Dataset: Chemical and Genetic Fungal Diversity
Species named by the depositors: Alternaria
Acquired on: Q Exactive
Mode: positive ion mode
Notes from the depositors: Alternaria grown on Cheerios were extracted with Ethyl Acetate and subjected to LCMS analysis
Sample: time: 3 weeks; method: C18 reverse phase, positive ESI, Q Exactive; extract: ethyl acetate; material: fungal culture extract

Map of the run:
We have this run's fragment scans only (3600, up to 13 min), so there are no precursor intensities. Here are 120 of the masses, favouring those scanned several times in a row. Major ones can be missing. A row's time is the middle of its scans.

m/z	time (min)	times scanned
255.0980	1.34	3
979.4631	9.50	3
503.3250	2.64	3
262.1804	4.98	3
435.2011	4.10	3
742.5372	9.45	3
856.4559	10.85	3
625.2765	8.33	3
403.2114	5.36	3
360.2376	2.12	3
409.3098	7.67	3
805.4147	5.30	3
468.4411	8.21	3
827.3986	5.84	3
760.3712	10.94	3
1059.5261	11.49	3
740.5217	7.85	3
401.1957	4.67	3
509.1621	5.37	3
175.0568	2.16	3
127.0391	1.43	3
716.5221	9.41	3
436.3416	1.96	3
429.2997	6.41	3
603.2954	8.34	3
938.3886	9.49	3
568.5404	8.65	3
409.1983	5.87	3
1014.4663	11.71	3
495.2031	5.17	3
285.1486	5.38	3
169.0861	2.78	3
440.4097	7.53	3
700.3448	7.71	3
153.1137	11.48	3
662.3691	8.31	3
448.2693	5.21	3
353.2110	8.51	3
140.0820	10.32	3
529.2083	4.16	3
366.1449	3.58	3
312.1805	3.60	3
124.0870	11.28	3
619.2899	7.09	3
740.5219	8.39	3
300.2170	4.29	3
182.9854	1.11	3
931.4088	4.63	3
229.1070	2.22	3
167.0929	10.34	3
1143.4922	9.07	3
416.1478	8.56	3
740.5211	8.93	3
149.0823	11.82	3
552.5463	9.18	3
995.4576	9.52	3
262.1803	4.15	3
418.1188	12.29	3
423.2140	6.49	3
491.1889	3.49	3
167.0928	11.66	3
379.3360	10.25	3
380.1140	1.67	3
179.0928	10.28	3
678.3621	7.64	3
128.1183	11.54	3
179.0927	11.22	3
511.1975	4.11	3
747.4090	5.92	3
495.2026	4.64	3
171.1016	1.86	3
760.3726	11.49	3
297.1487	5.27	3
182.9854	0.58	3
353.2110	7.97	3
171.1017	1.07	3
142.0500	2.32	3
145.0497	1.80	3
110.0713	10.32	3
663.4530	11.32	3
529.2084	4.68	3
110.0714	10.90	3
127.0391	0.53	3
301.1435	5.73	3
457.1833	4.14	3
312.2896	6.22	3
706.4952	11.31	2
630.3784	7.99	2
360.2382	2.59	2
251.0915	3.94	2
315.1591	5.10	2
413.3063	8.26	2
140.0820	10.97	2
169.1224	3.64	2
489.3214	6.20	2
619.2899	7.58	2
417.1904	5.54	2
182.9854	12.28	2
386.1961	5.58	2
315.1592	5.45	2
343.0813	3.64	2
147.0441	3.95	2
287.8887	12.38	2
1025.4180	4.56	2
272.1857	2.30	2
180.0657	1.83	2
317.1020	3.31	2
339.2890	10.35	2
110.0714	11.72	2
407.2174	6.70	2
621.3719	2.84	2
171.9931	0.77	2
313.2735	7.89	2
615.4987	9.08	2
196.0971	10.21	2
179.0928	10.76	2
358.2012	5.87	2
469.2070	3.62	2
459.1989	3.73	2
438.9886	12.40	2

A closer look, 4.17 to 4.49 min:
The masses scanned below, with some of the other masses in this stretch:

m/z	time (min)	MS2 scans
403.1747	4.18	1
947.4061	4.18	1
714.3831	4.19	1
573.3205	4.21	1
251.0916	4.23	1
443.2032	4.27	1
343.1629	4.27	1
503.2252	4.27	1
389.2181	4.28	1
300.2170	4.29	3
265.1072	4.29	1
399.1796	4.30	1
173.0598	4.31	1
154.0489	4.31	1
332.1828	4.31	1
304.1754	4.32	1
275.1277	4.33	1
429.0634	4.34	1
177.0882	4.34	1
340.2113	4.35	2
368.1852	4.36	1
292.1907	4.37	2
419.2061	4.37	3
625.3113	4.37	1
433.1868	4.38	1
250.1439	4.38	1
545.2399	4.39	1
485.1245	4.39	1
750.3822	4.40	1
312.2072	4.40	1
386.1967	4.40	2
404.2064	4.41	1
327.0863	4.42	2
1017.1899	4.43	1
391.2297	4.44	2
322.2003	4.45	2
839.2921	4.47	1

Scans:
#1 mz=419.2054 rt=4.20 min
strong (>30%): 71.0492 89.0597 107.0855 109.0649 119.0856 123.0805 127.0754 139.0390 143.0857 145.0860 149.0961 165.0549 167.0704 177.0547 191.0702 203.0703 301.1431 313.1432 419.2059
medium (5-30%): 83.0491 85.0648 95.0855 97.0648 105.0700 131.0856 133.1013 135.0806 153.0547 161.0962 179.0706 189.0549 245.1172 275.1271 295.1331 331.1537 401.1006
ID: Ion C23H31O7+, likely [M+H]+ of C23H30O7; structure open.
Peak formulas, by exact mass:
- 419.2059: precursor
- 331.1537: C19H23O5+ (C4H8O2 lost)
- 313.1432: C19H21O4+
- 301.1431: C18H21O4+
- 275.1271: C16H19O4+
- 245.1172: C15H17O3+
- 203.0703: C12H11O3+
- 191.0702: C11H11O3+
- 189.0549: C11H9O3+
- 179.0706: C10H11O3+
- 177.0547: C10H9O3+
- 167.0704: C9H11O3+
- 165.0549: C9H9O3+
- 161.0962: C11H13O+
- 153.0547: C8H9O3+
- 149.0961: C10H13O+
- 145.0860: C7H13O3+
- 143.0857: C11H11+
- 139.0390: C7H7O3+
- 135.0806: C9H11O+
- 133.1013: C10H13+
- 131.0856: C10H11+
- 127.0754: C7H11O2+
- 123.0805: C8H11O+
- 119.0856: C9H11+
- 109.0649: C7H9O+
- 107.0855: C8H11+
- 105.0700: C8H9+
- 97.0648: C6H9O+
- 95.0855: C7H11+
- 89.0597: C4H9O2+
- 85.0648: C5H9O+
- 83.0491: C5H7O+
- 71.0492: C4H7O+

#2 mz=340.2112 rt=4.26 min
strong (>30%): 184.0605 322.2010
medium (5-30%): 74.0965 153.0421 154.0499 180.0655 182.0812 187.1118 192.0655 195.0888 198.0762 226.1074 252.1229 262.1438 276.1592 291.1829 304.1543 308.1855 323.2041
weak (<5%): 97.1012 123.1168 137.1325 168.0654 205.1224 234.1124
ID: Ion C18H30NO5+, likely [M+H]+ of C18H29NO5; structure open.
Peak formulas, by exact mass:
- 322.2010: C18H28NO4+ (H2O lost)
- 308.1855: C17H26NO4+ (CH4O lost)
- 291.1829: C17H25NO3+•
- 276.1592: C16H22NO3+
- 262.1438: C15H20NO3+
- 252.1229: C13H18NO4+ (C5H12O lost)
- 226.1074: C11H16NO4+
- 205.1224: C13H17O2+
- 198.0762: C9H12NO4+
- 187.1118: C13H15O+
- 184.0605: C8H10NO4+
- 182.0812: C9H12NO3+
- 180.0655: C9H10NO3+
- 168.0654: C8H10NO3+
- 154.0499: C7H8NO3+
- 137.1325: C10H17+
- 123.1168: C9H15+
- 97.1012: C7H13+
- 74.0965: C4H12N+

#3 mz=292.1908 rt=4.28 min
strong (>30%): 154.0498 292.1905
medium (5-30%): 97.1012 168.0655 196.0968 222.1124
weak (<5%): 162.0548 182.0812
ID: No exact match. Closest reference: 2-hydroxy-6,6a,8,10-tetramethyl-6,7,8,9,10,10a-hexahydroisochromeno[4,3-c]pyridin-1-one, CC1CC(C)C2c3c(ccn(O)c3=O)OC(C)C2(C)C1 ([M+H]+ 278.1751), shifted by +14.0157 (+CH2). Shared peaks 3, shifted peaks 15. So [M+H]+ of C17H25NO3. Suggests one more CH2 (methylated form or homolog). The link is tentative.
Peak formulas, by exact mass:
- 292.1905: precursor
- 222.1124: C12H16NO3+ (C5H10 lost)
- 196.0968: C10H14NO3+ (C7H12 lost)
- 182.0812: C9H12NO3+
- 168.0655: C8H10NO3+
- 162.0548: C9H8NO2+
- 154.0498: C7H8NO3+

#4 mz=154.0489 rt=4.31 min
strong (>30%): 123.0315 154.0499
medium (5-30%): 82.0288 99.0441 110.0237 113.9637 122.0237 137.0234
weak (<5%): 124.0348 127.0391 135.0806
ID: Ion C7H8NO3+, likely [M+H]+ of C7H7NO3; structure open.
Peak formulas, by exact mass:
- 154.0499: precursor
- 137.0234: C7H5O3+ (NH3 lost)
- 127.0391: C6H7O3+ (HCN lost)
- 123.0315: C6H5NO2+•
- 122.0237: C6H4NO2+ (CH4O lost)
- 110.0237: C5H4NO2+ (C2H4O lost)
- 99.0441: C5H7O2+ (C2HNO lost)
- 82.0288: C4H4NO+ (C3H4O2 lost)

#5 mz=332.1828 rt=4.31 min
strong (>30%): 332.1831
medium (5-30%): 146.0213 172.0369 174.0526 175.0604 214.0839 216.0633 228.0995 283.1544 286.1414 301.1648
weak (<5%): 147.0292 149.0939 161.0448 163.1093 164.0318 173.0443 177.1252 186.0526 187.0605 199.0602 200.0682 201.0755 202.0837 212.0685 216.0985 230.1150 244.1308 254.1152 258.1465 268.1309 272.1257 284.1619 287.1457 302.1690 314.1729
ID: Ion formula probably C17H27NNaO4+. A better scan would help confirm this.
Peak formulas, by exact mass:
- 332.1831: precursor
- 314.1729: C17H25NNaO3+ (H2O lost)
- 301.1648: C16H24NNaO3+•
- 286.1414: C15H21NNaO3+ (C2H6O lost)
- 284.1619: C16H23NNaO2+ (CH4O2 lost)
- 272.1257: C14H19NNaO3+ (C3H8O lost)
- 258.1465: C14H21NNaO2+ (C3H6O2 lost)
- 244.1308: C13H19NNaO2+ (C4H8O2 lost)
- 230.1150: C12H17NNaO2+
- 228.0995: C12H15NNaO2+
- 216.0633: C10H11NNaO3+
- 214.0839: C11H13NNaO2+
- 202.0837: C10H13NNaO2+
- 200.0682: C10H11NNaO2+
- 187.0605: C9H10NNaO2+•
- 186.0526: C9H9NNaO2+
- 177.1252: C10H18NaO+
- 175.0604: C8H10NNaO2+•
- 174.0526: C8H9NNaO2+
- 172.0369: C8H7NNaO2+
- 164.0318: C6H7NNaO3+
- 163.1093: C9H16NaO+
- 161.0448: C7H8NNaO2+•
- 149.0939: C8H14NaO+
- 147.0292: C6H6NNaO2+•
- 146.0213: C6H5NNaO2+

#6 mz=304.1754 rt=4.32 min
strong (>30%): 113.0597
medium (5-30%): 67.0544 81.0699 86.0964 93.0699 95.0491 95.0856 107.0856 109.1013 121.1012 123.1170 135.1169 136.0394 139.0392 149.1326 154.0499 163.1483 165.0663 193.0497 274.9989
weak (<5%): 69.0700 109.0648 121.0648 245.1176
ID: Tentatively C=C(C)C(=O)OCCOCCOCCOC(=O)C(=C)C (C14H22O6, [M+NH4]+).
Chance of each structure for C14H22O6 [M+NH4]+:
- C=C(C)C(=O)OCCOCCOCCOC(=O)C(=C)C (63%)
- not listed (37%)
Peak formulas, by exact mass:
- 163.1483: C12H19+
- 154.0499: C7H8NO3+
- 149.1326: C11H17+
- 139.0392: C7H7O3+
- 135.1169: C10H15+
- 123.1170: C9H15+
- 121.1012: C9H13+
- 121.0648: C8H9O+
- 113.0597: C6H9O2+
- 109.1013: C8H13+
- 109.0648: C7H9O+
- 107.0856: C8H11+
- 95.0856: C7H11+
- 95.0491: C6H7O+
- 93.0699: C7H9+
- 81.0699: C6H9+
- 69.0700: C5H9+
- 67.0544: C5H7+

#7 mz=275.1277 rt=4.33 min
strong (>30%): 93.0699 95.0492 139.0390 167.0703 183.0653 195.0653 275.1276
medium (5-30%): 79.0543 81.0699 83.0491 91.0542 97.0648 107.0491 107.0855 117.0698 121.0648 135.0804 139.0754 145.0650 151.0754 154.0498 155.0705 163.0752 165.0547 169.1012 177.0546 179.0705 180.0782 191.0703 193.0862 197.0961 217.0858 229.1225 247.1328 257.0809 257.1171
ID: The ion is C16H19O4+.
Peak formulas, by exact mass:
- 275.1276: precursor
- 257.1171: C16H17O3+ (H2O lost)
- 247.1328: C15H19O3+ (CO lost)
- 229.1225: C15H17O2+ (CH2O2 lost)
- 217.0858: C13H13O3+ (C3H6O lost)
- 197.0961: C14H13O+ (C2H6O3 lost)
- 195.0653: C10H11O4+ (C6H8 lost)
- 193.0862: C11H13O3+ (C5H6O lost)
- 191.0703: C11H11O3+ (C5H8O lost)
- 183.0653: C9H11O4+ (C7H8 lost)
- 180.0782: C10H12O3+•
- 179.0705: C10H11O3+ (C6H8O lost)
- 177.0546: C10H9O3+ (C6H10O lost)
- 169.1012: C13H13+
- 167.0703: C9H11O3+
- 165.0547: C9H9O3+
- 163.0752: C10H11O2+
- 155.0705: C8H11O3+
- 151.0754: C9H11O2+
- 145.0650: C10H9O+
- 139.0754: C8H11O2+
- 139.0390: C7H7O3+
- 135.0804: C9H11O+
- 121.0648: C8H9O+
- 117.0698: C9H9+
- 107.0855: C8H11+
- 107.0491: C7H7O+
- 97.0648: C6H9O+
- 95.0492: C6H7O+
- 93.0699: C7H9+
- 91.0542: C7H7+
- 83.0491: C5H7O+
- 81.0699: C6H9+
- 79.0543: C6H7+

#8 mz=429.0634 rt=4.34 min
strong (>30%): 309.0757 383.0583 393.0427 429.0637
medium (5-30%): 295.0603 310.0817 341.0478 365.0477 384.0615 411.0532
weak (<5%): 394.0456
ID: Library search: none. Formula: undetermined. Precursor loses H2O to 411.0532, 2 H2O to 393.0427, CH2O2 to 383.0583.

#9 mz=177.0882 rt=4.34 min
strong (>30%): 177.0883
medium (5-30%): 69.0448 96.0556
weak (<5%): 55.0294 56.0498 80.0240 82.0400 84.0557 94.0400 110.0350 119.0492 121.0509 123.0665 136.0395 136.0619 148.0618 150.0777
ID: Ion C7H9N6+, likely [M+H]+ of C7H8N6; structure open.
Peak formulas, by exact mass:
- 177.0883: precursor
- 150.0777: C6H8N5+ (HCN lost)
- 148.0618: C6H6N5+ (CH3N lost)
- 136.0619: C5H6N5+ (C2H3N lost)
- 123.0665: C5H7N4+ (C2H2N2 lost)
- 121.0509: C5H5N4+ (C2H4N2 lost)
- 96.0556: C4H6N3+ (C3H3N3 lost)
- 94.0400: C4H4N3+ (C3H5N3 lost)
- 84.0557: C3H6N3+ (C4H3N3 lost)
- 82.0400: C3H4N3+ (C4H5N3 lost)
- 80.0240: C3H2N3+ (C4H7N3 lost)
- 69.0448: C3H5N2+
- 56.0498: C3H6N+
- 55.0294: C2H3N2+

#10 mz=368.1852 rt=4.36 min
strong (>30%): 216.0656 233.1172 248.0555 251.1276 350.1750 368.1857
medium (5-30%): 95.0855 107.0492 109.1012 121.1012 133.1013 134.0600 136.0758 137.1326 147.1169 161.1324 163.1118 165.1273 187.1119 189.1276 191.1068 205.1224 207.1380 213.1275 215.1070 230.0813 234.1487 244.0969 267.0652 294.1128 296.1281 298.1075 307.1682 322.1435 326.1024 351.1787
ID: The ion is C22H26NO4+. Possibly formed in the source.
Peak formulas, by exact mass:
- 368.1857: precursor
- 350.1750: C22H24NO3+ (H2O lost)
- 322.1435: C20H20NO3+ (C2H6O lost)
- 307.1682: C21H23O2+ (CH3NO2 lost)
- 298.1075: C17H16NO4+ (C5H10 lost)
- 296.1281: C18H18NO3+ (C4H8O lost)
- 294.1128: C18H16NO3+ (C4H10O lost)
- 267.0652: C16H11O4+
- 251.1276: C14H19O4+
- 244.0969: C14H14NO3+
- 234.1487: C14H20NO2+
- 233.1172: C14H17O3+
- 230.0813: C13H12NO3+
- 216.0656: C12H10NO3+
- 215.1070: C14H15O2+
- 213.1275: C15H17O+
- 207.1380: C13H19O2+
- 205.1224: C13H17O2+
- 191.1068: C12H15O2+
- 189.1276: C13H17O+
- 187.1119: C13H15O+
- 165.1273: C11H17O+
- 163.1118: C11H15O+
- 161.1324: C12H17+
- 147.1169: C11H15+
- 137.1326: C10H17+
- 136.0758: C8H10NO+
- 134.0600: C8H8NO+
- 133.1013: C10H13+
- 121.1012: C9H13+
- 109.1012: C8H13+
- 107.0492: C7H7O+
- 95.0855: C7H11+

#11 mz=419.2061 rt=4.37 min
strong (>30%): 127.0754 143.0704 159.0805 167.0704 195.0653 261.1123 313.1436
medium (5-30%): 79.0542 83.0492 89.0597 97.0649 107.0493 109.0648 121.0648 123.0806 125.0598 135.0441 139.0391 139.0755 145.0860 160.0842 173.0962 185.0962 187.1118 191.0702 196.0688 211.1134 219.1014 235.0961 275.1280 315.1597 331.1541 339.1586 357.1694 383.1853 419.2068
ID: Ion C23H31O7+, likely [M+H]+ of C23H30O7; structure open.
Chance of each structure for C23H30O7 [M+H]+:
- COc1cc(=O)oc(C=CC=CC=CC(C)=CC2(C)OC(C)C(C)(O)C2O)c1OC (19%)
- Penicillstressol, COc1cc(=O)oc(C(O)C=CC=CC=C(C)C2OC3(C)C(C)OC2(C)C3O)c1C (9%)
- COc1cc(=O)oc(C=CC=CC=CC(C)(O)C2OC3(C)C(C)OC2(C)C3O)c1C (7%)
- not listed (65%)
Peak formulas, by exact mass:
- 419.2068: precursor
- 383.1853: C23H27O5+ (2 H2O lost)
- 357.1694: C21H25O5+ (C2H6O2 lost)
- 339.1586: C21H23O4+
- 331.1541: C19H23O5+ (C4H8O2 lost)
- 315.1597: C19H23O4+
- 313.1436: C19H21O4+
- 275.1280: C16H19O4+
- 261.1123: C15H17O4+
- 235.0961: C13H15O4+
- 219.1014: C13H15O3+
- 195.0653: C10H11O4+
- 191.0702: C11H11O3+
- 187.1118: C13H15O+
- 185.0962: C13H13O+
- 173.0962: C12H13O+
- 167.0704: C9H11O3+
- 159.0805: C11H11O+
- 145.0860: C7H13O3+
- 143.0704: C7H11O3+
- 139.0755: C8H11O2+
- 139.0391: C7H7O3+
- 135.0441: C8H7O2+
- 127.0754: C7H11O2+
- 125.0598: C7H9O2+
- 123.0806: C8H11O+
- 121.0648: C8H9O+
- 109.0648: C7H9O+
- 107.0493: C7H7O+
- 97.0649: C6H9O+
- 89.0597: C4H9O2+
- 83.0492: C5H7O+
- 79.0542: C6H7+

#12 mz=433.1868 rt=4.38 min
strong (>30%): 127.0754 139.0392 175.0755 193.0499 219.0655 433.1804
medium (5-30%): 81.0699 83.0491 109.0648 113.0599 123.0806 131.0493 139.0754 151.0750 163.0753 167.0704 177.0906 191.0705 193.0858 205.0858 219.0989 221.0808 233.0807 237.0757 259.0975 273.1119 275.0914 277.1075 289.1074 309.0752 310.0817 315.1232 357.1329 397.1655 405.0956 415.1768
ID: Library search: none. Candidate ion formulas, none certain: C23H29O8+, score 0.51; C24H25N4O4+, score 0.08. The first would be C23H28O8 as [M+H]+. Under C23H29O8+: assigned product ions: 415.1768 C23H27O7+, 397.1655 C23H25O6+, 357.1329 C20H21O6+, 315.1232 C18H19O5+, 289.1074 C16H17O5+, 277.1075 C15H17O5+, 275.0914 C15H15O5+, 273.1119 C16H17O4+, 259.0975 C15H15O4+, 237.0757 C12H13O5+, 233.0807 C13H13O4+, 221.0808 C12H13O4+, 219.0655 C12H11O4+, 205.0858 C12H13O3+, 193.0858 C11H13O3+, 193.0499 C10H9O4+, 191.0705 C11H11O3+, 177.0906 C11H13O2+, 175.0755 C11H11O2+, 167.0704 C9H11O3+, 163.0753 C10H11O2+, 151.0750 C9H11O2+, 139.0754 C8H11O2+, 139.0392 C7H7O3+, 131.0493 C9H7O+, 127.0754 C7H11O2+, 123.0806 C8H11O+, 113.0599 C6H9O2+, 109.0648 C7H9O+, 83.0491 C5H7O+, 81.0699 C6H9+. Precursor loses H2O to 415.1768.

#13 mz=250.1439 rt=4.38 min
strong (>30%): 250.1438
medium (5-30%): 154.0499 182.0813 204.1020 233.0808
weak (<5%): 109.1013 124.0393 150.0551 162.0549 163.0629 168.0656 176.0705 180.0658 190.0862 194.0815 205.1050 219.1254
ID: The ion is C14H20NO3+.
Peak formulas, by exact mass:
- 250.1438: precursor
- 219.1254: C13H17NO2+•
- 204.1020: C12H14NO2+ (C2H6O lost)
- 194.0815: C10H12NO3+ (C4H8 lost)
- 190.0862: C11H12NO2+ (C3H8O lost)
- 182.0813: C9H12NO3+ (C5H8 lost)
- 180.0658: C9H10NO3+ (C5H10 lost)
- 176.0705: C10H10NO2+ (C4H10O lost)
- 168.0656: C8H10NO3+ (C6H10 lost)
- 162.0549: C9H8NO2+ (C5H12O lost)
- 154.0499: C7H8NO3+ (C7H12 lost)
- 150.0551: C8H8NO2+
- 124.0393: C6H6NO2+
- 109.1013: C8H13+

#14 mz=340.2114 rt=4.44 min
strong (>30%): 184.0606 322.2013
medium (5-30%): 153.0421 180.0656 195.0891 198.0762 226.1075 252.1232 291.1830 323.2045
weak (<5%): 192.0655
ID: Ion C18H30NO5+, likely [M+H]+ of C18H29NO5; structure open.
Peak formulas, by exact mass:
- 322.2013: C18H28NO4+ (H2O lost)
- 291.1830: C17H25NO3+•
- 252.1232: C13H18NO4+ (C5H12O lost)
- 226.1075: C11H16NO4+
- 198.0762: C9H12NO4+
- 184.0606: C8H10NO4+
- 180.0656: C9H10NO3+

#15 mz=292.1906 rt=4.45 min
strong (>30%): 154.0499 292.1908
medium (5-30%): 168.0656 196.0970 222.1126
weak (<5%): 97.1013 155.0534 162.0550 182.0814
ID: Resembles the [M+H]+ spectrum of 2-hydroxy-6,6a,8,10-tetramethyl-6,7,8,9,10,10a-hexahydroisochromeno[4,3-c]pyridin-1-one (CC1CC(C)C2c3c(ccn(O)c3=O)OC(C)C2(C)C1, m/z 278.1751); the precursor differs by +CH2. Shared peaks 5, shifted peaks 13. Likely C17H25NO3, observed as [M+H]+. Suggests one more CH2 (methylated form or homolog).
Peak formulas, by exact mass:
- 292.1908: precursor
- 222.1126: C12H16NO3+ (C5H10 lost)
- 196.0970: C10H14NO3+ (C7H12 lost)
- 182.0814: C9H12NO3+
- 168.0656: C8H10NO3+
- 162.0550: C9H8NO2+
- 154.0499: C7H8NO3+

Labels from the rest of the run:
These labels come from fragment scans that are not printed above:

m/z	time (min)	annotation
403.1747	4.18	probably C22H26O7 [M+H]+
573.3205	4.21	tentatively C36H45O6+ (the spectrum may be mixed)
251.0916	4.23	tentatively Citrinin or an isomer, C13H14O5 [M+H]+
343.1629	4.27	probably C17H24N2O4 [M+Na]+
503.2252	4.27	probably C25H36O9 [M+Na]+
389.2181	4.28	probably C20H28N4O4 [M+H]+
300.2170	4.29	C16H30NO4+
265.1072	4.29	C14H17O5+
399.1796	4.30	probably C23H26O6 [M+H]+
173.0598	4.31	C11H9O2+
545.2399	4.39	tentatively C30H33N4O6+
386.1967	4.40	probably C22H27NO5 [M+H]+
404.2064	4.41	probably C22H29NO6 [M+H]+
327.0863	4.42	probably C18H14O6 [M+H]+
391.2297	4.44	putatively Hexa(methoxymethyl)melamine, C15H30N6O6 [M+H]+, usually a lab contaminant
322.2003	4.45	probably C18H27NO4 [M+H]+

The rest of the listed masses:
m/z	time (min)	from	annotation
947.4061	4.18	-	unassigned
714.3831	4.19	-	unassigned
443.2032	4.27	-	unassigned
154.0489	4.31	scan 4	probably C7H7NO3 [M+H]+
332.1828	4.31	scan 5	tentatively C17H27NNaO4+
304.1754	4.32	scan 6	tentatively C=C(C)C(=O)OCCOCCOCCOC(=O)C(=C)C, C14H22O6 [M+NH4]+, usually a lab contaminant
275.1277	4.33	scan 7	C16H19O4+
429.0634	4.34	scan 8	unassigned
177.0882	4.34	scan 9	probably C7H8N6 [M+H]+
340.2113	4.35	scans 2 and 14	probably C18H29NO5 [M+H]+
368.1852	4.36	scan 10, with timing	probably [M+H-2H2O]+ of the molecule that gives 404.2064 (C22H29NO6)
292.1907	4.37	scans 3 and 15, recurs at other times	probably C17H25NO3 [M+H]+ (perhaps background, or a peak's tail)
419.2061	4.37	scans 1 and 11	probably C23H30O7 [M+H]+
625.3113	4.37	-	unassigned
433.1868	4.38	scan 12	unassigned
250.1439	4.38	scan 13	C14H20NO3+
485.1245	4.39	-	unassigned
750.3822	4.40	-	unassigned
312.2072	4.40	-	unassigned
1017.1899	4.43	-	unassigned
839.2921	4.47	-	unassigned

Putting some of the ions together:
- At 4.41 min, 2 masses probably come from one molecule, C22H29NO6: 404.2064 [M+H]+ and 368.1852 [M+H-2H2O]+.